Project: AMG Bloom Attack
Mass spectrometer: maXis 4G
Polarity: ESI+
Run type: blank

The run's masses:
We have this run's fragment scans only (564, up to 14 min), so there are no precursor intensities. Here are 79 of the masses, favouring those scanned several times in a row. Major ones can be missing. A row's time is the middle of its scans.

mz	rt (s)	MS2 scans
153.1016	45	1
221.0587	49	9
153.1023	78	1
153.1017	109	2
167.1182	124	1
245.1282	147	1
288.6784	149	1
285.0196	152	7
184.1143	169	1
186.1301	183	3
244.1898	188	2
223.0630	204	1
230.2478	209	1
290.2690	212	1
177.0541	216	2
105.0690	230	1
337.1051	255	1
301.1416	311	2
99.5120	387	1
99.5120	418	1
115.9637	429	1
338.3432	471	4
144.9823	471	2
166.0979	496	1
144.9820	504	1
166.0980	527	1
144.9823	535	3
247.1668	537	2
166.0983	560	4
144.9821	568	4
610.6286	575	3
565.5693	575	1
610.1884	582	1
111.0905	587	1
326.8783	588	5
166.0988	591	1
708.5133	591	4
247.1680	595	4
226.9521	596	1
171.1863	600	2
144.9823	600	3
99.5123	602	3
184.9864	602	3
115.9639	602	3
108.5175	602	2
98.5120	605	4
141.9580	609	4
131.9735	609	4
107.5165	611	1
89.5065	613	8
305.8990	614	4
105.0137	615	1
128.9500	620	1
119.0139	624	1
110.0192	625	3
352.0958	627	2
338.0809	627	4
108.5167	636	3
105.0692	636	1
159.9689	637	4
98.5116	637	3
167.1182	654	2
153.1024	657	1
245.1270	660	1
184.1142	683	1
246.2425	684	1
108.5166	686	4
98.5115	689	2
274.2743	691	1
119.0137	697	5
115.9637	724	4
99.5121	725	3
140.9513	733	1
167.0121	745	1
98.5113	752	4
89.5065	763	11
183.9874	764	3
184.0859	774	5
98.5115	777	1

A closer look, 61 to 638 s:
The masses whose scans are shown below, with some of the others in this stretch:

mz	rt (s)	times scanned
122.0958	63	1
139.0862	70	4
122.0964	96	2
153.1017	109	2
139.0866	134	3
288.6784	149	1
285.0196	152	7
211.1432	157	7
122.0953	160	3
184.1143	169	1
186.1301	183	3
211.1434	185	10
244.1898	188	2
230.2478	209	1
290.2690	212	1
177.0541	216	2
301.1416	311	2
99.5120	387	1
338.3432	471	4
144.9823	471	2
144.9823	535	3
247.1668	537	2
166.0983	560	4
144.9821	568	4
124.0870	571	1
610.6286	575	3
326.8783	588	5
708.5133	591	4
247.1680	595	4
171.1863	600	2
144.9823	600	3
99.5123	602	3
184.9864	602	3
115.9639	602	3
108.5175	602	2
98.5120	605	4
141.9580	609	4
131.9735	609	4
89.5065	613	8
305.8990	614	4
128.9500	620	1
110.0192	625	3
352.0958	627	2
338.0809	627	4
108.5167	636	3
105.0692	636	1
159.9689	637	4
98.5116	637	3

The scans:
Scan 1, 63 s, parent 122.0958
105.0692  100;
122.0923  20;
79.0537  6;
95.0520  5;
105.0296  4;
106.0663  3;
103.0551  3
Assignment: Composition C8H12N+; not identified further. Confidence 1.00.
Peaks:
  105.0692 C8H9+ (loss of NH3)
  79.0537 C6H7+ (loss of C2H5N)

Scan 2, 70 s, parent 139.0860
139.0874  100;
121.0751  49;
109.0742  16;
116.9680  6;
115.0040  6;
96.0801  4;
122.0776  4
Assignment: Ion C7H11N2O+, likely [M+H]+ of C7H10N2O; structure open. Confidence 0.90.
Peaks:
  139.0874 precursor
  121.0751 C7H9N2+ (loss of H2O)
  109.0742 C6H9N2+ (loss of CH2O)
  96.0801 C6H10N+ (loss of HNCO)
Structure candidates for C7H10N2O [M+H]+, most likely first:
  2-(3-methylpyrazin-2-yl)ethanol, Cc1nccnc1CCO, p=0.23
  2-(6-methylpyrazin-2-yl)ethanol, Cc1cncc(CCO)n1, p=0.21
  2-(5-methylpyrazin-2-yl)ethanol, Cc1cnc(CCO)cn1, p=0.05
  3-(2-methyl-1H-imidazol-5-yl)prop-2-en-1-ol, Cc1ncc(C=CCO)[nH]1, p=0.03
  other, p=0.48

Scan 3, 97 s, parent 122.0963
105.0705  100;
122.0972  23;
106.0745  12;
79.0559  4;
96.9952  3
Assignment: Composition C8H12N+; not identified further. Confidence 1.00.
Peaks:
  122.0972 precursor
  105.0705 C8H9+ (loss of NH3)

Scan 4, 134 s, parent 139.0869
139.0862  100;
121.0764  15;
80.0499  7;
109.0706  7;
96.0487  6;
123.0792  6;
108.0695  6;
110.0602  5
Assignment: Ion C7H11N2O+, likely [M+H]+ of C7H10N2O; structure open. Confidence 0.91.
Peaks:
  139.0862 precursor
  121.0764 C7H9N2+ (loss of H2O)
  110.0602 C6H8NO+ (loss of CH3N)
  80.0499 C5H6N+ (loss of C2H5NO)
Structure candidates for C7H10N2O [M+H]+, most likely first:
  3-hydroxy-2-prop-2-enyl-4H-pyrimidine, C=CCC1=NC=CCN1O, p=0.16
  (2-methyl-4H-1,3-diazepin-6-yl)methanol, CC1=NCC=C(CO)C=N1, p=0.10
  2-(pyridin-2-ylamino)ethanol, OCCNc1ccccn1, p=0.07
  other, p=0.67

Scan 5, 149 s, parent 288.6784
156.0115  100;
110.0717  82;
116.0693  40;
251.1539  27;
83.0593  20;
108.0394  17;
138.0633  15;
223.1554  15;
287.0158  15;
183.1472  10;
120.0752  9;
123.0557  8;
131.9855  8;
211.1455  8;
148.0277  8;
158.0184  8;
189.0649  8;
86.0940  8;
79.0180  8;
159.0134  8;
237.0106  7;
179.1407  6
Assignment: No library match. No formula scored well.

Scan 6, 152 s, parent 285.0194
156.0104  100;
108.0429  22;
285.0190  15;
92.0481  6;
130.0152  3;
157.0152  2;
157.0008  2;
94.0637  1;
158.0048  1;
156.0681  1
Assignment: C10H9ClN4O2S, seen as [M+H]+; assigned to Sulfachloropyridazine, Nc1ccc(S(=O)(=O)Nc2ccc(Cl)nn2)cc1. Confidence 0.91.
Peaks:
  285.0190 precursor
  156.0104 C6H6NO2S+ (loss of C4H4ClN3)
  92.0481 C6H6N+ (loss of C4H4ClN3O2S)
Structure candidates for C10H9ClN4O2S [M+H]+, most likely first:
  Sulfachloropyridazine, Nc1ccc(S(=O)(=O)Nc2ccc(Cl)nn2)cc1, p=0.91
  Sulfaclozine, Nc1ccc(S(=O)(=O)Nc2cncc(Cl)n2)cc1, p=0.04
  other, p=0.05

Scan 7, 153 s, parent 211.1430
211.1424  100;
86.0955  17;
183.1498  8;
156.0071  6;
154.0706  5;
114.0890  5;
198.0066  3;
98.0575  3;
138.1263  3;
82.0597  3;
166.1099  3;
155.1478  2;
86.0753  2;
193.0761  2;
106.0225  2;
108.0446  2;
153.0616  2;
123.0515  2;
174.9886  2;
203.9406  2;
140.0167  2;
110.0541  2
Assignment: [M+H]+ of C11H18N2O2; a weak lead is Cyclo(proline-leucine), CC(C)CC1NC(=O)C2CCCN2C1=O or something close to it.

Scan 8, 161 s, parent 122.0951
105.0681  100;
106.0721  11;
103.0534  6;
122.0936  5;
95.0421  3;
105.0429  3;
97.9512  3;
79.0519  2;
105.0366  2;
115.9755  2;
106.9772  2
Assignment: Composition C8H12N+; not identified further. A better scan would help confirm this. Confidence 0.91.
Peaks:
  105.0681 C8H9+ (loss of NH3)

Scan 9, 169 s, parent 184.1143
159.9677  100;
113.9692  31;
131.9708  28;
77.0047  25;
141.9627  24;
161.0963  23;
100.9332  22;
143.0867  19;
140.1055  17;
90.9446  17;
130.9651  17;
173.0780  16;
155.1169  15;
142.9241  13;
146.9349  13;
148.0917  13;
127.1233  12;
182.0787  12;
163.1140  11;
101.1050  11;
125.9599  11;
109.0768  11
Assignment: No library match. No formula scored well. Losses from the precursor: 2 H2O to 148.0917.

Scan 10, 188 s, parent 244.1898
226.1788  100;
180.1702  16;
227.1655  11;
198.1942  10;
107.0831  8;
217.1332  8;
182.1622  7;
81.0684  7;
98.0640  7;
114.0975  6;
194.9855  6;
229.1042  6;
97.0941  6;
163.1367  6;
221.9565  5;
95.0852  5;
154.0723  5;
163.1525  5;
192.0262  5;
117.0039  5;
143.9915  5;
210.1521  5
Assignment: Ion C13H26NO3+, likely [M+H]+ of C13H25NO3; structure open. Confidence 0.93.
Peaks:
  227.1655 C13H23O3+ (loss of NH3)
  226.1788 C13H24NO2+ (loss of H2O)
  95.0852 C7H11+ (loss of C6H15NO3)
  81.0684 C6H9+ (loss of C7H17NO3)
Structure candidates for C13H25NO3 [M+H]+, most likely first:
  N-Undecanoylglycine, CCCCCCCCCCC(=O)NCC(=O)O, p=0.40
  other, p=0.60

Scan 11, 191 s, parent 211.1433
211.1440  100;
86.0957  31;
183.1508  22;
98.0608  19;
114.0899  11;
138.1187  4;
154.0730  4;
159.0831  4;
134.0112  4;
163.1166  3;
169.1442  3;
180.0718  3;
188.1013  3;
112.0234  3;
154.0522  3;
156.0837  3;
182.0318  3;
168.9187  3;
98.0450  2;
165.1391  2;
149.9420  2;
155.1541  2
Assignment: [M+H]+ of C11H18N2O2; a weak lead is Cyclo(proline-leucine), CC(C)CC1NC(=O)C2CCCN2C1=O or something close to it. Confidence 0.56.
Peaks:
  211.1440 precursor
  165.1391 C10H17N2+ (loss of CH2O2)
  155.1541 C9H19N2+ (loss of C2O2)
  114.0899 C6H12NO+ (loss of C5H7NO)
  98.0608 C5H8NO+ (loss of C6H11NO)
  86.0957 C5H12N+ (loss of C6H7NO2)

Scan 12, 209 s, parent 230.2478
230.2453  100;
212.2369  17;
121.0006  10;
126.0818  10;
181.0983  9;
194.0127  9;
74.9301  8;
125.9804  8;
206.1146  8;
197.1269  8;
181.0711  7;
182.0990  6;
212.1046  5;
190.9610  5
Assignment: Tentative composition C14H32NO+.

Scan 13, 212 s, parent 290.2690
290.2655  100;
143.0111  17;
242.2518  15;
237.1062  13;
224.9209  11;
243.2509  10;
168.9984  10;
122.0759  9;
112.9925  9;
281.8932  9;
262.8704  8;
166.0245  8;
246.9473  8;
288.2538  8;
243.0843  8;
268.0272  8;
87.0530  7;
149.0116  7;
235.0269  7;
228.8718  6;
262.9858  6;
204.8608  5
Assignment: Tentative composition C16H36NO3+. A better scan would help confirm this.

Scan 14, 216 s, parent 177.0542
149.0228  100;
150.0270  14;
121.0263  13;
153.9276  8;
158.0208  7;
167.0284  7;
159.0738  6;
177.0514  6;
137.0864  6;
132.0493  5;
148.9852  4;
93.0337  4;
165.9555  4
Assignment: Composition C10H9O3+; not identified further. A better scan would help confirm this. Confidence 0.98.
Peaks:
  149.0228 C8H5O3+ (loss of C2H4)
Structure candidates for C10H10O4 [M+H-H2O]+, most likely first:
  Monoethyl phthalate, CCOC(=O)c1ccccc1C(=O)O, p=0.32
  other, p=0.68

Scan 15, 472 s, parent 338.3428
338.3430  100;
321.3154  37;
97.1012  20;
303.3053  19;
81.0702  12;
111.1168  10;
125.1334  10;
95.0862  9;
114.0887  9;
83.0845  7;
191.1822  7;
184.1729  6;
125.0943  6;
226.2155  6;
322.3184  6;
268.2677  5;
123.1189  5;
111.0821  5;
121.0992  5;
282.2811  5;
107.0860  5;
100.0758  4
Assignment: Ion C22H44NO+, likely [M+H]+ of C22H43NO; structure open. Confidence 0.96.
Peaks:
  338.3430 precursor
  321.3154 C22H41O+ (loss of NH3)
  303.3053 C22H39+ (loss of H2O + NH3)
  282.2811 C18H36NO+ (loss of C4H8)
  226.2155 C14H28NO+ (loss of C8H16)
  125.1334 C9H17+
  125.0943 C8H13O+
  121.0992 C9H13+
  111.1168 C8H15+
  107.0860 C8H11+
  100.0758 C5H10NO+
  97.1012 C7H13+
  95.0862 C7H11+
  83.0845 C6H11+
  81.0702 C6H9+

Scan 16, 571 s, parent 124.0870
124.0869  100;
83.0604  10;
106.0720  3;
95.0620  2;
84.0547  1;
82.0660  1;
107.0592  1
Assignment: Composition C6H10N3+; not identified further. Confidence 1.00.
Peaks:
  124.0869 precursor
  107.0592 C6H7N2+ (loss of NH3)
  84.0547 C3H6N3+ (loss of C3H4)
  83.0604 C4H7N2+ (loss of C2H3N)
  82.0660 C5H8N+ (loss of CH2N2)

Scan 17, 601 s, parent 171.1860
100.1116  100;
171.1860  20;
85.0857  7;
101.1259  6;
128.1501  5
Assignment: Ion C10H23N2+, likely [M+H]+ of C10H22N2; structure open. Confidence 0.90.
Peaks:
  171.1860 precursor
  100.1116 C6H14N+ (loss of C4H9N)

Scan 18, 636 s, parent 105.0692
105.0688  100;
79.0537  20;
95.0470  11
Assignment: Composition C8H9+; not identified further. Confidence 0.98.
Peaks:
  105.0688 precursor
  79.0537 C6H7+ (loss of C2H2)

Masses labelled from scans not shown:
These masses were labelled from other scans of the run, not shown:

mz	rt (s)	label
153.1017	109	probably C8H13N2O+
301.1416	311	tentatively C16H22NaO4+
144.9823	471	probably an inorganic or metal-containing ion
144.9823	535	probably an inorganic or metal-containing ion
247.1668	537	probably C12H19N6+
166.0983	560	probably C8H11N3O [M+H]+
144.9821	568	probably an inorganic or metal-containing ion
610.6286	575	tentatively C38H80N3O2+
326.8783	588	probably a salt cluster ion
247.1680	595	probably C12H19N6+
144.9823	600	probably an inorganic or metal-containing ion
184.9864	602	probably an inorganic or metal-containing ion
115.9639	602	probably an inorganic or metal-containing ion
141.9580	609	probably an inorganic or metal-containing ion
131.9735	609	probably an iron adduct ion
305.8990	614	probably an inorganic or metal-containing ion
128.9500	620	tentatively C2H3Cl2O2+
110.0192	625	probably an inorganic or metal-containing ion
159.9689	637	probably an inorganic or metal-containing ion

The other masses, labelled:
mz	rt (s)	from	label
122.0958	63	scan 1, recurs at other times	C8H12N+ (perhaps background, or a peak's tail)
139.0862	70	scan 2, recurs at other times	probably C7H10N2O [M+H]+ (perhaps background, or a peak's tail)
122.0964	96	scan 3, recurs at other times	C8H12N+ (perhaps background, or a peak's tail)
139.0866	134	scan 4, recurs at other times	probably C7H10N2O [M+H]+ (perhaps background, or a peak's tail)
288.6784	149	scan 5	unassigned
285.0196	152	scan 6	Sulfachloropyridazine, C10H9ClN4O2S [M+H]+, often an added standard
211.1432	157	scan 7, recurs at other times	tentatively Cyclo(proline-leucine) or an isomer, C11H18N2O2 [M+H]+ (perhaps background, or a peak's tail)
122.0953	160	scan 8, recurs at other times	probably C8H12N+ (perhaps background, or a peak's tail)
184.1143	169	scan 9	unassigned
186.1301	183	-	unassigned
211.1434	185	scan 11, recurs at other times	tentatively Cyclo(proline-leucine) or an isomer, C11H18N2O2 [M+H]+ (perhaps background, or a peak's tail)
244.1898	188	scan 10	probably C13H25NO3 [M+H]+
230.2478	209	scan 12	tentatively C14H32NO+
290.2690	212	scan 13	tentatively C16H36NO3+
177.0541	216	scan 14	probably C10H9O3+
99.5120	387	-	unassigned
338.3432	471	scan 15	probably C22H43NO [M+H]+
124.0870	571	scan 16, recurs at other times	C6H10N3+ (perhaps background, or a peak's tail)
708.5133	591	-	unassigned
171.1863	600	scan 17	probably C10H22N2 [M+H]+
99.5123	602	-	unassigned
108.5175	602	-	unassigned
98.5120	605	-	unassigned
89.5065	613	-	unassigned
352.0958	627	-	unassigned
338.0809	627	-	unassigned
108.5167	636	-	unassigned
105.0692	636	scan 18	C8H9+
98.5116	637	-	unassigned